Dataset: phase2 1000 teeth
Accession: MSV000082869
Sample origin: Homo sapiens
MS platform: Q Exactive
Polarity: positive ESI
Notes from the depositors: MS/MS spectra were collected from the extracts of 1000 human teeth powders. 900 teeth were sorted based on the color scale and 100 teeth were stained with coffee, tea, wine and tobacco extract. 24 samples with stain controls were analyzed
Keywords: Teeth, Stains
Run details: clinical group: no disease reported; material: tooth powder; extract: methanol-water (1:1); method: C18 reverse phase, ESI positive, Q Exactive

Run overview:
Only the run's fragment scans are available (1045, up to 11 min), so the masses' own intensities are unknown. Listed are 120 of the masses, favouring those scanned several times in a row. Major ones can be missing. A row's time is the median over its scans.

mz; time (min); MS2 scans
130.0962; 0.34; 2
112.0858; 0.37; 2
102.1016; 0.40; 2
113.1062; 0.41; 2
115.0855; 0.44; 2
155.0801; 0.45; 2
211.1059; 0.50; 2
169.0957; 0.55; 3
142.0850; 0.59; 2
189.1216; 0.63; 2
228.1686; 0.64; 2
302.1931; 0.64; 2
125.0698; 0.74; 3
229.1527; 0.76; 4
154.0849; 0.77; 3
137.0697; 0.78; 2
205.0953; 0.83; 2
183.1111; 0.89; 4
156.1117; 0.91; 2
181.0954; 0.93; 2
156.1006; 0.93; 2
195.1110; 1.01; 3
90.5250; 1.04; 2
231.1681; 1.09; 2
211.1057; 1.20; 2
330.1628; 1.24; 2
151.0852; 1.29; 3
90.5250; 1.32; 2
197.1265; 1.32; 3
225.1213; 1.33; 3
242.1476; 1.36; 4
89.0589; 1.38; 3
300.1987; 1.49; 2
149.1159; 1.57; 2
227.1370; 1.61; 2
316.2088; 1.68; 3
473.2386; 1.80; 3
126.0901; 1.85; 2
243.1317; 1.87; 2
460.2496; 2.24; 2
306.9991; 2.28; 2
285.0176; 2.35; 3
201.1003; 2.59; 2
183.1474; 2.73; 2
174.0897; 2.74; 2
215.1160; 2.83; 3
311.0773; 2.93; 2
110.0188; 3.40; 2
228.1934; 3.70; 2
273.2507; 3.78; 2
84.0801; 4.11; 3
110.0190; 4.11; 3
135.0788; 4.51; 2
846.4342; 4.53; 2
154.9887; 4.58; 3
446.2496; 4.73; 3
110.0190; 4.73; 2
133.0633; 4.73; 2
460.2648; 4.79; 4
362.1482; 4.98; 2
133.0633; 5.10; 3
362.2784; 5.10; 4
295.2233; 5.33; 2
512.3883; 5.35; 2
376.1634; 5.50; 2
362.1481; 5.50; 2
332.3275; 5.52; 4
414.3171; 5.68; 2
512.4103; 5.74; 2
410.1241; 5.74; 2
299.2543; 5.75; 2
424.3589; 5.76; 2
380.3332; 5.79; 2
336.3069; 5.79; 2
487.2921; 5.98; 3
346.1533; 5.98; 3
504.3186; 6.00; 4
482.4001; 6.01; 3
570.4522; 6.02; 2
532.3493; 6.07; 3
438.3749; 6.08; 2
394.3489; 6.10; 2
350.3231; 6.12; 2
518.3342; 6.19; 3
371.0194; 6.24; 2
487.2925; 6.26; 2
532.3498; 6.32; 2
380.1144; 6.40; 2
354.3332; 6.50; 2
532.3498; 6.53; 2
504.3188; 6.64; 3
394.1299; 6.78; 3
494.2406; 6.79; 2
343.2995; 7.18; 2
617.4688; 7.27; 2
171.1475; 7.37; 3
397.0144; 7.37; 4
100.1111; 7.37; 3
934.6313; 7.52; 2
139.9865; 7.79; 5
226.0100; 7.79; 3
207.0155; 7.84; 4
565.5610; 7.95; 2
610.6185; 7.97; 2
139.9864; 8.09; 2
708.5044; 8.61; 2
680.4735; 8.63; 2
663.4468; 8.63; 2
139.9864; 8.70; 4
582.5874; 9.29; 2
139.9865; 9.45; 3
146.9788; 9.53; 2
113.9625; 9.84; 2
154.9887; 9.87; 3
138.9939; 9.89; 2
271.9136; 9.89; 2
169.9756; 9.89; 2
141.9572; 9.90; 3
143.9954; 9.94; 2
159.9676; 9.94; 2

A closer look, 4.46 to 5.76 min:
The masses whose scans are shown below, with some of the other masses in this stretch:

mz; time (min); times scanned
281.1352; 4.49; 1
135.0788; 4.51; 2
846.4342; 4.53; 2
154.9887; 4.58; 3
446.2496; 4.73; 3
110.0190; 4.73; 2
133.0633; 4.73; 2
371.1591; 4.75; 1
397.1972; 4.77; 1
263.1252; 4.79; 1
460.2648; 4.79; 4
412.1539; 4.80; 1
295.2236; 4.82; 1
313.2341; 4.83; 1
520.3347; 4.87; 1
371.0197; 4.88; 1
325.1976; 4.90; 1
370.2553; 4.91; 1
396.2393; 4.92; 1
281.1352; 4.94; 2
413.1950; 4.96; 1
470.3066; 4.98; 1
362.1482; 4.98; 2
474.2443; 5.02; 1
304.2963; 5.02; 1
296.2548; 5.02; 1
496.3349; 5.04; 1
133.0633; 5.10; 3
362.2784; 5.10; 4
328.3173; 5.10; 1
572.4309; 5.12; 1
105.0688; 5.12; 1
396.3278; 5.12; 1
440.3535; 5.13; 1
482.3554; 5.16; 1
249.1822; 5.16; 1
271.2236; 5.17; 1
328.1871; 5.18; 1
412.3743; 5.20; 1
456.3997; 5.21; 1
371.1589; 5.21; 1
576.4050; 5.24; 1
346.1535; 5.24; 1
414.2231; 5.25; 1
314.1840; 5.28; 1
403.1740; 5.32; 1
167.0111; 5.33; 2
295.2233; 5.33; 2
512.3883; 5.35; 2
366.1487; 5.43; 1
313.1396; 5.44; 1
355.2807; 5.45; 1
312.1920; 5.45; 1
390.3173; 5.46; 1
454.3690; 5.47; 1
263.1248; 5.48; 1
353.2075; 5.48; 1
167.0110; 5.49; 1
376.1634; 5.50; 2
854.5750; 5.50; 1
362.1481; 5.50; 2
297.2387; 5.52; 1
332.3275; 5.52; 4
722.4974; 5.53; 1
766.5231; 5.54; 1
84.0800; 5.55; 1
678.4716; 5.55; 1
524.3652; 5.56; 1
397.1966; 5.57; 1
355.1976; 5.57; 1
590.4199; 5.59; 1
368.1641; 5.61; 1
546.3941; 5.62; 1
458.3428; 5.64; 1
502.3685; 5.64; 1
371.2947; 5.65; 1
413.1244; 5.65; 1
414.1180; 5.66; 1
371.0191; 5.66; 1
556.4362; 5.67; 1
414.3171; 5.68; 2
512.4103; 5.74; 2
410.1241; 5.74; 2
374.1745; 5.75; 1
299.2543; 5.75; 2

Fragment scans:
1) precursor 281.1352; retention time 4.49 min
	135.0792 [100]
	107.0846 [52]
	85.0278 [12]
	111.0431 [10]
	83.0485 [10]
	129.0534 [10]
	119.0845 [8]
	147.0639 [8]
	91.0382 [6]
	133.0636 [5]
Composition C15H21O5+; not identified further. (p = 0.99).
Annotated peaks: m/z 83.0485 C5H7O+; m/z 85.0278 C4H5O2+; m/z 91.0382 C3H7O3+; m/z 107.0846 C8H11+; m/z 111.0431 C6H7O2+; m/z 119.0845 C9H11+; m/z 129.0534 C6H9O3+; m/z 133.0636 C9H9O+; m/z 135.0792 C9H11O+; m/z 147.0639 C6H11O4+
Structure candidates for C15H22O6 [M+H-H2O]+, most likely first: Cc1ccc(C2OC(CO)C(O)C(C(O)CO)O2)cc1C: 0.09; Cc1ccc(C2OCC(O)C(C(O)C(O)CO)O2)c(C)c1: 0.05; not listed: 0.86

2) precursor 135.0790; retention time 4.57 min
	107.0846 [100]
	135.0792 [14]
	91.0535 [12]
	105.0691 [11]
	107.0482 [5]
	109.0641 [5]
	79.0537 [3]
Composition C9H11O+; not identified further. (p = 1.00). Likely class: Benzene and substituted derivatives. May be an in-source fragment.
Annotated peaks: m/z 91.0535 C7H7+ loss of C2H4O; m/z 105.0691 C8H9+ loss of CH2O; m/z 107.0482 C7H7O+ loss of C2H4; m/z 107.0846 C8H11+ loss of CO; m/z 109.0641 C7H9O+ loss of C2H2; m/z 135.0792 precursor

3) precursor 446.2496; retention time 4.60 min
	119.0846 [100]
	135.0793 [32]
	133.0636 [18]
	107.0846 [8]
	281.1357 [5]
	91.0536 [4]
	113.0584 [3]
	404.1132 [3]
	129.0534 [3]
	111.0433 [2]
Ion C25H36NO6+, likely [M+NH4]+ of C25H32O6; structure open. (p = 0.90).
Annotated peaks: m/z 107.0846 C8H11+; m/z 119.0846 C9H11+; m/z 133.0636 C9H9O+; m/z 135.0793 C9H11O+; m/z 281.1357 C15H21O5+
Structure candidates for C25H32O6 [M+NH4]+, most likely first: Cc1ccc(C2OC(C(O)CO)C3OC(c4ccc(C)c(C)c4)OC(C)C3O2)cc1C: 0.13; Cc1ccc(C2OC3COC(c4ccc(C(C)C)cc4)OC3C(C(O)CO)O2)cc1C: 0.09; Cc1ccc(C2OCC3OC(c4ccc(C(C)C)cc4)OC(C(O)CO)C3O2)cc1C: 0.05; not listed: 0.73

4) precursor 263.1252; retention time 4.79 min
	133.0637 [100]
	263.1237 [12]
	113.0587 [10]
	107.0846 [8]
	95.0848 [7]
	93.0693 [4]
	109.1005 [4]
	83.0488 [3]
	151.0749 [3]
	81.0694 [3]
Composition C15H19O4+; not identified further. (p = 1.00). Likely class: Benzene and substituted derivatives.
Annotated peaks: m/z 95.0848 C7H11+; m/z 107.0846 C8H11+; m/z 113.0587 C6H9O2+; m/z 133.0637 C9H9O+; m/z 263.1237 precursor

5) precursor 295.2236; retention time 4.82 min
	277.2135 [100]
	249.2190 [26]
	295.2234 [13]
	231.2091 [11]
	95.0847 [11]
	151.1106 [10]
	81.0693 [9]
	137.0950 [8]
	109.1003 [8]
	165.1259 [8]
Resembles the [M+H]+ spectrum of FA 18:2;O (m/z 297.2424); the precursor differs by -H2. So [M+H]+ of C18H30O3. Reads as two fewer hydrogens (one more ring or double bond). The link is tentative.
Annotated peaks: m/z 81.0693 C6H9+; m/z 95.0847 C7H11+; m/z 109.1003 C8H13+; m/z 137.0950 C9H13O+; m/z 151.1106 C10H15O+; m/z 165.1259 C11H17O+; m/z 231.2091 C17H27+ loss of CH2O2 + H2O; m/z 249.2190 C17H29O+ loss of CH2O2; m/z 277.2135 C18H29O2+ loss of H2O; m/z 295.2234 precursor

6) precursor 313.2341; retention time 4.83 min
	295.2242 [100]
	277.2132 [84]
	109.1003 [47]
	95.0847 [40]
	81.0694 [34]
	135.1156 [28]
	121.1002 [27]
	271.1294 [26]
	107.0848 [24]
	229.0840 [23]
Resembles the [M+H-H2O]+ spectrum of FA 18:2;O3 (m/z 311.2217); the precursor differs by +H2. That gives C18H33O4+. The formula is firmer than the structure.
Annotated peaks: m/z 81.0694 C6H9+; m/z 95.0847 C7H11+; m/z 107.0848 C8H11+; m/z 109.1003 C8H13+; m/z 121.1002 C9H13+; m/z 135.1156 C10H15+; m/z 277.2132 C18H29O2+ loss of 2 H2O; m/z 295.2242 C18H31O3+ loss of H2O

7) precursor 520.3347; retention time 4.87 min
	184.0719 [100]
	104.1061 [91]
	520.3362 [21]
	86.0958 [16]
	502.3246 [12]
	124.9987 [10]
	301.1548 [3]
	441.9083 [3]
LPC 18:2, C26H50NO7P, [M+H]+; lysophosphatidylcholine by its class-specific fragments.
Annotated peaks: m/z 86.0958 C5H12N+; m/z 104.1061 C5H14NO+; m/z 124.9987 C2H6O4P+; m/z 184.0719 C5H15NO4P+; m/z 502.3246 C26H49NO6P+ loss of H2O; m/z 520.3362 precursor

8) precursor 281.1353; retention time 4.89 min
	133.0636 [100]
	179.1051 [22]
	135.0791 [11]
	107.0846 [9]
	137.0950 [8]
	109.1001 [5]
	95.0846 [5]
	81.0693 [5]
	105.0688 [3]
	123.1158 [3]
Composition C15H21O5+; not identified further. (p = 0.99).
Annotated peaks: m/z 81.0693 C6H9+; m/z 95.0846 C7H11+; m/z 107.0846 C8H11+; m/z 109.1001 C8H13+; m/z 133.0636 C9H9O+; m/z 135.0791 C9H11O+; m/z 137.0950 C9H13O+; m/z 179.1051 C11H15O2+

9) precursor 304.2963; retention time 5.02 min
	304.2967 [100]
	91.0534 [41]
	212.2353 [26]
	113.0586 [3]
Benzododecinium, CCCCCCCCCCCC[N+](C)(C)Cc1ccccc1 or a close isomer (C21H38N, [M]+). (p = 0.97).
Annotated peaks: m/z 91.0534 C7H7+; m/z 212.2353 C14H30N+ loss of C7H8; m/z 304.2967 precursor

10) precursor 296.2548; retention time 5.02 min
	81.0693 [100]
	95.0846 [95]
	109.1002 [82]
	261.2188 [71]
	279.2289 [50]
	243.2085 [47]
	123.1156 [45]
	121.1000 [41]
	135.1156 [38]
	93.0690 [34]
Composition C18H34NO2+; not identified further. (p = 1.00).
Annotated peaks: m/z 81.0693 C6H9+; m/z 93.0690 C7H9+; m/z 95.0846 C7H11+; m/z 109.1002 C8H13+; m/z 121.1000 C9H13+; m/z 123.1156 C9H15+; m/z 135.1156 C10H15+; m/z 243.2085 C18H27+ loss of 2 H2O + NH3; m/z 261.2188 C18H29O+ loss of H2O + NH3; m/z 279.2289 C18H31O2+ loss of NH3

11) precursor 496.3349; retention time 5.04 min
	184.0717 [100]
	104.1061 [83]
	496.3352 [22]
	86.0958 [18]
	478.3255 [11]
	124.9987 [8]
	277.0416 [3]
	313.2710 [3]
Fragments are those of a lysophosphatidylcholine. Mass fits LPC 16:0, C24H50NO7P, as [M+H]+.
Annotated peaks: m/z 86.0958 C5H12N+; m/z 104.1061 C5H14NO+; m/z 124.9987 C2H6O4P+; m/z 184.0717 C5H15NO4P+; m/z 478.3255 C24H49NO6P+ loss of H2O; m/z 496.3352 precursor

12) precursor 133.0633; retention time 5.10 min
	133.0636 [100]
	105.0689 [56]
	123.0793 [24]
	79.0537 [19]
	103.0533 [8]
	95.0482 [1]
Composition C9H9O+; not identified further. (p = 1.00). Likely class: Benzene and substituted derivatives.
Annotated peaks: m/z 79.0537 C6H7+ loss of C3H2O; m/z 103.0533 C8H7+ loss of CH2O; m/z 105.0689 C8H9+ loss of CO; m/z 133.0636 precursor

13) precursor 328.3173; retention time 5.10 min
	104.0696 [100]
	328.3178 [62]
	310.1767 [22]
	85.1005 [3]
Composition C20H42NO2+; not identified further. (p = 0.99).
Annotated peaks: m/z 104.0696 C4H10NO2+; m/z 328.3178 precursor

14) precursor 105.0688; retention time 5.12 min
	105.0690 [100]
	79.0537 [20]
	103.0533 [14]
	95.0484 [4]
Composition C8H9+; not identified further. (p = 1.00).
Annotated peaks: m/z 79.0537 C6H7+ loss of C2H2; m/z 105.0690 precursor

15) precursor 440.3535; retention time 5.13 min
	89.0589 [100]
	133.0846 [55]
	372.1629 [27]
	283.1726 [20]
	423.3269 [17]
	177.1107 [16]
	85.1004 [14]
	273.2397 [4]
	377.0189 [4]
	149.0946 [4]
Ion C22H50NO7+, likely [M+NH4]+ of C22H46O7; structure open. (p = 0.96). Likely class: Organooxygen compounds.
Annotated peaks: m/z 85.1004 C6H13+; m/z 89.0589 C4H9O2+; m/z 133.0846 C6H13O3+; m/z 177.1107 C8H17O4+; m/z 283.1726 C12H27O7+; m/z 423.3269 C22H47O7+ loss of NH3
Structure candidates for C22H46O7 [M+NH4]+, most likely first: CCCCCCCCCCOCCOCCOCCOCCOCCOCCO: 0.45; CC(C)CCCCCCCOCCOCCOCCOCCOCCOCCO: 0.06; not listed: 0.49

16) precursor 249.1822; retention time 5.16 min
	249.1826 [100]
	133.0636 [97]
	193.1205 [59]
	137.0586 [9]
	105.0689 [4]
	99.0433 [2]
Composition C16H25O2+; not identified further. (p = 1.00).
Annotated peaks: m/z 133.0636 C9H9O+; m/z 137.0586 C8H9O2+; m/z 193.1205 C12H17O2+ loss of C4H8; m/z 249.1826 precursor

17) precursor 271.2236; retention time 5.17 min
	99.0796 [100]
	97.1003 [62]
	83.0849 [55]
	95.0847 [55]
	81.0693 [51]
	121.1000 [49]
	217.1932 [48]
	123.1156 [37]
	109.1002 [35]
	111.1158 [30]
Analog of 12-Hydroxy lauric acid (O=C(O)CCCCCCCCCCCO); mass difference +54.0470, +C4H6. So [M+H]+ of C16H30O3. The scaffold is a hypothesis.
Annotated peaks: m/z 81.0693 C6H9+; m/z 83.0849 C6H11+; m/z 95.0847 C7H11+; m/z 97.1003 C7H13+; m/z 99.0796 C6H11O+; m/z 109.1002 C8H13+; m/z 111.1158 C8H15+; m/z 121.1000 C9H13+; m/z 123.1156 C9H15+; m/z 217.1932 C16H25+ loss of 3 H2O

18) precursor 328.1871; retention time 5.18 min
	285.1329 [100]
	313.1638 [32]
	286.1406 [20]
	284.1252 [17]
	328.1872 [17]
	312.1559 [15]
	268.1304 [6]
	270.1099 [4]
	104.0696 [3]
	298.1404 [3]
Composition C20H26NO3+; not identified further. (p = 0.99).
Annotated peaks: m/z 268.1304 C17H18NO2+ loss of C3H8O; m/z 270.1099 C16H16NO3+ loss of C4H10; m/z 284.1252 C17H18NO3+ loss of C3H8; m/z 285.1329 C17H19NO3+•; m/z 286.1406 C17H20NO3+ loss of C3H6; m/z 312.1559 C19H22NO3+ loss of CH4; m/z 313.1638 C19H23NO3+•; m/z 328.1872 precursor

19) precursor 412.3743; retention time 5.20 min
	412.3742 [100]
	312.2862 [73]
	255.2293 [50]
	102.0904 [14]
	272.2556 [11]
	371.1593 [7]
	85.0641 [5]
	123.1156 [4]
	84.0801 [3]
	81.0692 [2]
Ion C25H50NO3+, likely [M+H]+ of C25H49NO3; structure open. (p = 0.90). Likely class: Fatty Acyls.
Annotated peaks: m/z 84.0801 C5H10N+; m/z 85.0641 C5H9O+; m/z 102.0904 C5H12NO+; m/z 123.1156 C9H15+; m/z 255.2293 C16H31O2+; m/z 272.2556 C16H34NO2+; m/z 312.2862 C19H38NO2+; m/z 412.3742 precursor
Structure candidates for C25H49NO3 [M+H]+, most likely first: CCCCCCCCCCCCCC(=O)OCCN1C(C)(C)CC(O)CC1(C)C (in silico): 0.18; not listed: 0.82

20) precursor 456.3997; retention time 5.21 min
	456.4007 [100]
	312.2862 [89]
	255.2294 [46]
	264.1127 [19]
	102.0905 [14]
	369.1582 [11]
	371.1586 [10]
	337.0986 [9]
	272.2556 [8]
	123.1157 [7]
Composition C27H54NO4+; not identified further. (p = 0.99). Likely class: Fatty Acyls.
Annotated peaks: m/z 102.0905 C5H12NO+; m/z 123.1157 C9H15+; m/z 255.2294 C16H31O2+; m/z 272.2556 C16H34NO2+; m/z 312.2862 C19H38NO2+; m/z 456.4007 precursor

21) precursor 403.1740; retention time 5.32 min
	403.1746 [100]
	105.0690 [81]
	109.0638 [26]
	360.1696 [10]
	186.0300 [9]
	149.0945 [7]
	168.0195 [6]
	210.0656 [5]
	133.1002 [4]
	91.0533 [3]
Mass differences fit HNCO to 360.1696. Small ions: 133.1002 C10H13+, 105.0690 C8H9+.

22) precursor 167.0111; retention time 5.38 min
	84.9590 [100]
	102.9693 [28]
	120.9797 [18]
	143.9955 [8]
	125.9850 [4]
Likely inorganic or metal-containing ion. (p = 0.80)

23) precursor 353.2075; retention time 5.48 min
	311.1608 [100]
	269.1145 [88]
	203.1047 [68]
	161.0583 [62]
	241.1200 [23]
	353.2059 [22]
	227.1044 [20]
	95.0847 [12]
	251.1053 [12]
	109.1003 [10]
Ion formula probably C23H29O3+. (p = 0.64).
Annotated peaks: m/z 95.0847 C7H11+; m/z 109.1003 C8H13+; m/z 161.0583 C10H9O2+; m/z 203.1047 C13H15O2+; m/z 227.1044 C15H15O2+; m/z 241.1200 C16H17O2+; m/z 251.1053 C17H15O2+; m/z 269.1145 C17H17O3+ loss of C6H12; m/z 311.1608 C20H23O3+ loss of C3H6; m/z 353.2059 precursor

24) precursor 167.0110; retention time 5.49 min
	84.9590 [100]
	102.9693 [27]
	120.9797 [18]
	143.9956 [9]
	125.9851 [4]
Likely inorganic or metal-containing ion. (p = 0.80)

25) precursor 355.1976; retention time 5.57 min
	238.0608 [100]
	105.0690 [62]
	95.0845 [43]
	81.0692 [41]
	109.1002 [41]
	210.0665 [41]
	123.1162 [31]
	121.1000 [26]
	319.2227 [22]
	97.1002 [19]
Mass differences fit HCl to 319.2227. Small ions: 123.1162 C9H15+, 121.1000 C9H13+, 109.1002 C8H13+, 105.0690 C8H9+, 97.1002 C7H13+, 95.0845 C7H11+, 81.0692 C6H9+. Tentative formulas, best first: C21H27N2O3+ 0.32.

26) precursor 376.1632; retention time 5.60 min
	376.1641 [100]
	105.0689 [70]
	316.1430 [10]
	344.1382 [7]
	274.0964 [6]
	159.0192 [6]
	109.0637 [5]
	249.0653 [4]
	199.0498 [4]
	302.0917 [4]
Mass differences fit CH4O to 344.1382, C2H4O2 to 316.1430. Small ions: 105.0689 C8H9+. Tentative formulas, best first: C20H27NO4P+ 0.14.

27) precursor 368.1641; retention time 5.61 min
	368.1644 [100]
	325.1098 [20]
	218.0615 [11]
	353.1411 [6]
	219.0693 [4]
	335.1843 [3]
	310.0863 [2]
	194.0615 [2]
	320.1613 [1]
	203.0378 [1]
Ion C22H26NO2S+, likely [M+H]+ of C22H25NO2S; structure open. (p = 0.81).
Annotated peaks: m/z 194.0615 C10H12NOS+; m/z 218.0615 C12H12NOS+; m/z 219.0693 C12H13NOS+•; m/z 310.0863 C18H16NO2S+ loss of C4H10; m/z 320.1613 C21H22NO2+ loss of CH4S; m/z 325.1098 C19H19NO2S+•; m/z 335.1843 C22H25NO2+•; m/z 353.1411 C21H23NO2S+•; m/z 368.1644 precursor

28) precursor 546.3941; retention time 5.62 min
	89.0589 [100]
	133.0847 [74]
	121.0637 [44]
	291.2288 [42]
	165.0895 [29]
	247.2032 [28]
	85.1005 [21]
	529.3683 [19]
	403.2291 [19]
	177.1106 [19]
Tentatively CCCCCCCCCc1ccc(OCCOCCOCCOCCOCCOCCOCCO)cc1 or a related isomer (C29H52O8, [M+NH4]+). (p = 0.52). Likely class: Benzene and substituted derivatives.
Annotated peaks: m/z 85.1005 C6H13+; m/z 121.0637 C8H9O+; m/z 165.0895 C10H13O2+; m/z 247.2032 C17H27O+; m/z 291.2288 C19H31O2+; m/z 403.2291 C20H35O8+; m/z 529.3683 C29H53O8+ loss of NH3
Structure candidates for C29H52O8 [M+NH4]+, most likely first: CCCCCCCCCc1ccc(OCCOCCOCCOCCOCCOCCOCCO)cc1: 0.22; CCCCCCC(C)(C)c1ccc(OCCOCCOCCOCCOCCOCCOCCO)cc1: 0.18; not listed: 0.60

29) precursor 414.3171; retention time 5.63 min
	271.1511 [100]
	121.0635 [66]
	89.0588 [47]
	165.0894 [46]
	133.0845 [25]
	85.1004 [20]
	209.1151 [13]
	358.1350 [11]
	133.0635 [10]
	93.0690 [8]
Ion C23H44NO5+, likely [M+NH4]+ of C23H40O5; structure open. (p = 0.99).
Annotated peaks: m/z 85.1004 C6H13+; m/z 93.0690 C7H9+; m/z 121.0635 C8H9O+; m/z 133.0635 C9H9O+; m/z 165.0894 C10H13O2+; m/z 209.1151 C12H17O3+; m/z 271.1511 C14H23O5+

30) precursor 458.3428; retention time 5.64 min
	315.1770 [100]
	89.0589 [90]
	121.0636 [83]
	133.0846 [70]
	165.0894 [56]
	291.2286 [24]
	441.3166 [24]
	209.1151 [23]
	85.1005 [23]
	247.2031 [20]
Ion C25H48NO6+, likely [M+NH4]+ of C25H44O6; structure open. (p = 1.00). Likely class: Benzene and substituted derivatives.
Annotated peaks: m/z 85.1005 C6H13+; m/z 121.0636 C8H9O+; m/z 165.0894 C10H13O2+; m/z 209.1151 C12H17O3+; m/z 247.2031 C17H27O+; m/z 315.1770 C16H27O6+; m/z 441.3166 C25H45O6+ loss of NH3
Structure candidates for C25H44O6 [M+NH4]+, most likely first: CCCCCCC(C)(C)c1ccc(OCCOCCOCCOCCOCCO)cc1: 0.28; CCCCCCCCCc1ccc(OCCOCCOCCOCCOCCO)cc1: 0.14; not listed: 0.58

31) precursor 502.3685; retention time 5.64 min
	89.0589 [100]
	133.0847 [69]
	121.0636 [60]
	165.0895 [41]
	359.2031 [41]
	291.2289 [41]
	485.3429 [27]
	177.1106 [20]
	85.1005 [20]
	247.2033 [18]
Ion C27H52NO7+, likely [M+NH4]+ of C27H48O7; structure open. (p = 1.00). Likely class: Benzene and substituted derivatives.
Annotated peaks: m/z 85.1005 C6H13+; m/z 121.0636 C8H9O+; m/z 165.0895 C10H13O2+; m/z 247.2033 C17H27O+; m/z 359.2031 C18H31O7+; m/z 485.3429 C27H49O7+ loss of NH3
Structure candidates for C27H48O7 [M+NH4]+, most likely first: CCCCCCC(C)(C)c1ccc(OCCOCCOCCOCCOCCOCCO)cc1: 0.21; CCCCCCCCCc1ccc(OCCOCCOCCOCCOCCOCCO)cc1: 0.14; not listed: 0.65

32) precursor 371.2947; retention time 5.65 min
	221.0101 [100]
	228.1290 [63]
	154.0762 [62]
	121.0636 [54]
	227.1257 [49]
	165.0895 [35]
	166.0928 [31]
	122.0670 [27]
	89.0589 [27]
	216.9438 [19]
Ion formula probably C21H40NO4+. The selected precursor is its M+1 isotope peak.

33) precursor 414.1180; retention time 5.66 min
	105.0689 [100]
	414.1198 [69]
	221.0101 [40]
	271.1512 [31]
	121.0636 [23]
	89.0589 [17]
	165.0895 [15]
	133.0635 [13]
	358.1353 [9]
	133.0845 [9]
Small ions: 105.0689 C8H9+, 89.0589 C4H9O2+. Tentative formulas, best first: C18H24NO8S+ 0.44.

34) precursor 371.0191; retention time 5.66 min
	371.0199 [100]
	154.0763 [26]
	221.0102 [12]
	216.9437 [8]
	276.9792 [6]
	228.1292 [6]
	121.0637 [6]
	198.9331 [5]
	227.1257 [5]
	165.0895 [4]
Unknown.

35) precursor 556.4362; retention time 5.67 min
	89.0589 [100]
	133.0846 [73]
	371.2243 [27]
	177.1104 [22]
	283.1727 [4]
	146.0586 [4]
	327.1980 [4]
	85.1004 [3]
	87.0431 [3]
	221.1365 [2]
[M+NH4]+ of C28H58O9; probably Octaethylene glycol monododecyl ether, CCCCCCCCCCCCOCCOCCOCCOCCOCCOCCOCCOCCO or a near isomer. (p = 0.74). Likely class: Organooxygen compounds.
Annotated peaks: m/z 89.0589 C4H9O2+; m/z 133.0846 C6H13O3+; m/z 177.1104 C8H17O4+; m/z 371.2243 C16H35O9+

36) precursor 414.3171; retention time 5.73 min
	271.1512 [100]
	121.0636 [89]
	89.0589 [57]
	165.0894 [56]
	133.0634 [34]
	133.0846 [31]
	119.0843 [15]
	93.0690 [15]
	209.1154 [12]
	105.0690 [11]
Ion C23H44NO5+, likely [M+NH4]+ of C23H40O5; structure open. (p = 0.98).
Annotated peaks: m/z 93.0690 C7H9+; m/z 105.0690 C8H9+; m/z 119.0843 C9H11+; m/z 121.0636 C8H9O+; m/z 133.0634 C9H9O+; m/z 165.0894 C10H13O2+; m/z 209.1154 C12H17O3+; m/z 271.1512 C14H23O5+

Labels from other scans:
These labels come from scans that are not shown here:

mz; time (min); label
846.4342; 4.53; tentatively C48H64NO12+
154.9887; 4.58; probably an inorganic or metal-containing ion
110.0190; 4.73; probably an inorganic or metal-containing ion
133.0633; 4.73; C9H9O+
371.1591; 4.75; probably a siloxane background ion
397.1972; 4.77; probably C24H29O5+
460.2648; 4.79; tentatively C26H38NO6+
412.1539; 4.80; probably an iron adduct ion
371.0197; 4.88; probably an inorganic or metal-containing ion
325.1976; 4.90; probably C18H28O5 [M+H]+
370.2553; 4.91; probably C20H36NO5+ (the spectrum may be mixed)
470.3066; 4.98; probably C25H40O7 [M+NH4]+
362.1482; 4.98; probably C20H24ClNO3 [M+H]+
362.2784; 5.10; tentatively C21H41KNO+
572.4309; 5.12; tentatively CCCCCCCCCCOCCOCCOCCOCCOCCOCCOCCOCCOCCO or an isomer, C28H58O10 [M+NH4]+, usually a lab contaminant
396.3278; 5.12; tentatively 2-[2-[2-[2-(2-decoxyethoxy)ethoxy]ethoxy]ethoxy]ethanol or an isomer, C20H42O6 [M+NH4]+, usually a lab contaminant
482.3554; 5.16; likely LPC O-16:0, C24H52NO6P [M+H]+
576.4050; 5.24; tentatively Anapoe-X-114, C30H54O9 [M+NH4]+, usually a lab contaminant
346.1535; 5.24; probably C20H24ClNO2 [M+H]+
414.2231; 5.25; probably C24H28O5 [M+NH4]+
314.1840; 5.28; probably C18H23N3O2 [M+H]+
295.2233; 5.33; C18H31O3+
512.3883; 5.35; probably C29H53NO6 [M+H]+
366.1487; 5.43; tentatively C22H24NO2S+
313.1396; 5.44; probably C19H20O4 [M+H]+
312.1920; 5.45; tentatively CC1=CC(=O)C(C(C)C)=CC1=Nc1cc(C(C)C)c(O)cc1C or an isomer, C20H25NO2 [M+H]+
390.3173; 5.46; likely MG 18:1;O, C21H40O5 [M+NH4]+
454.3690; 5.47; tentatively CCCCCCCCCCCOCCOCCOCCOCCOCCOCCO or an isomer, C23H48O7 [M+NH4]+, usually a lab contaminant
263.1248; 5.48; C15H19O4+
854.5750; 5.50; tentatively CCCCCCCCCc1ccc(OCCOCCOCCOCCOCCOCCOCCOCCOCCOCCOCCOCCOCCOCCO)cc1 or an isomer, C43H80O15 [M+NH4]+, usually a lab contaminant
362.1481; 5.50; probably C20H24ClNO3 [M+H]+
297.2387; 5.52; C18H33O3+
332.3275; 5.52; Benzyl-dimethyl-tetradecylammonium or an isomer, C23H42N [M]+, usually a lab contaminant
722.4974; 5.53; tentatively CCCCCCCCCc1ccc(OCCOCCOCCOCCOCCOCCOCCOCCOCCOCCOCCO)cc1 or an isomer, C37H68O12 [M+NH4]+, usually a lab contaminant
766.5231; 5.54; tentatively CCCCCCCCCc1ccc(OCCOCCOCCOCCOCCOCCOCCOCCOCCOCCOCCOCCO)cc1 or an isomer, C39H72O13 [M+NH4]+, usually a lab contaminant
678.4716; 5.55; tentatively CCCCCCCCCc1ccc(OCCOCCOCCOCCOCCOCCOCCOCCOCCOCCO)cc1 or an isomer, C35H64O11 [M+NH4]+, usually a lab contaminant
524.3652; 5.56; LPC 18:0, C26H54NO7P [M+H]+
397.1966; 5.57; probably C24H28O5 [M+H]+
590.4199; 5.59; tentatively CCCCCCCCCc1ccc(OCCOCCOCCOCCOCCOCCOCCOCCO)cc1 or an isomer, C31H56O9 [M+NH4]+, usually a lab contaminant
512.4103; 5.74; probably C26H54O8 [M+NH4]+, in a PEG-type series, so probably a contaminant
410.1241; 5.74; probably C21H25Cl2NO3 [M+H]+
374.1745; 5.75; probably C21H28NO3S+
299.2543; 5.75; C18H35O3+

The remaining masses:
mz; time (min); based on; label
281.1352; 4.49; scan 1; C15H21O5+
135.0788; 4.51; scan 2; C9H11O+
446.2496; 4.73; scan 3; probably C25H32O6 [M+NH4]+
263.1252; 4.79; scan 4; C15H19O4+
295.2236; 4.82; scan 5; probably C18H30O3 [M+H]+
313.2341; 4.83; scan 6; C18H33O4+
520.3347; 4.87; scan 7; LPC 18:2, C26H50NO7P [M+H]+
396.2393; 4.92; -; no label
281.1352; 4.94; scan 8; C15H21O5+
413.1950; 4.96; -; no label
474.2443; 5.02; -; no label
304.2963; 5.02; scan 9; Benzododecinium or an isomer, C21H38N [M]+, usually a lab contaminant
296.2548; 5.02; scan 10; C18H34NO2+
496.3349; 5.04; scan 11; LPC 16:0, C24H50NO7P [M+H]+
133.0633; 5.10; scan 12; C9H9O+
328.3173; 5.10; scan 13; C20H42NO2+
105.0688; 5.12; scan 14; C8H9+
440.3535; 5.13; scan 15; probably C22H46O7 [M+NH4]+
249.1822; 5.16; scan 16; C16H25O2+
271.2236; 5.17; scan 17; probably C16H30O3 [M+H]+
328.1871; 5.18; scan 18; C20H26NO3+
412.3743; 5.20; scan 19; probably C25H49NO3 [M+H]+
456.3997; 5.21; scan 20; C27H54NO4+
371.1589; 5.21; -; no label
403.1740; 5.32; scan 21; no label
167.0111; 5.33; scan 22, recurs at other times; probably an inorganic or metal-containing ion (perhaps background, or a peak's tail)
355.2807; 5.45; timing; probably [M+H-H2O]+ of the molecule that gives 390.3173 (likely MG 18:1;O)
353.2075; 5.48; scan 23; tentatively C23H29O3+
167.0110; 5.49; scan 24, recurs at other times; probably an inorganic or metal-containing ion (perhaps background, or a peak's tail)
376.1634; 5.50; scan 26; no label
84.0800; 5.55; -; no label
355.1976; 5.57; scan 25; no label
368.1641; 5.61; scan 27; probably C22H25NO2S [M+H]+
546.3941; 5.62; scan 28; tentatively CCCCCCCCCc1ccc(OCCOCCOCCOCCOCCOCCOCCO)cc1 or an isomer, C29H52O8 [M+NH4]+, usually a lab contaminant
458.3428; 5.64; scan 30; probably C25H44O6 [M+NH4]+, in a PEG-type series, so probably a contaminant
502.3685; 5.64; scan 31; probably C27H48O7 [M+NH4]+, in a PEG-type series, so probably a contaminant
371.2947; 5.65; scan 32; perhaps an isotope peak of C21H40NO4+
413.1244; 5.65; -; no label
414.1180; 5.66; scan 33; no label
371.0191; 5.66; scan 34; no label
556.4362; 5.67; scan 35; likely Octaethylene glycol monododecyl ether or an isomer, C28H58O9 [M+NH4]+, usually a lab contaminant
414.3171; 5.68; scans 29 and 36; probably C23H40O5 [M+NH4]+, in a PEG-type series, so probably a contaminant

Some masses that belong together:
- At 5.46 min, 2 masses probably come from one molecule, likely MG 18:1;O (C21H40O5): 390.3173 [M+NH4]+ and 355.2807 [M+H-H2O]+.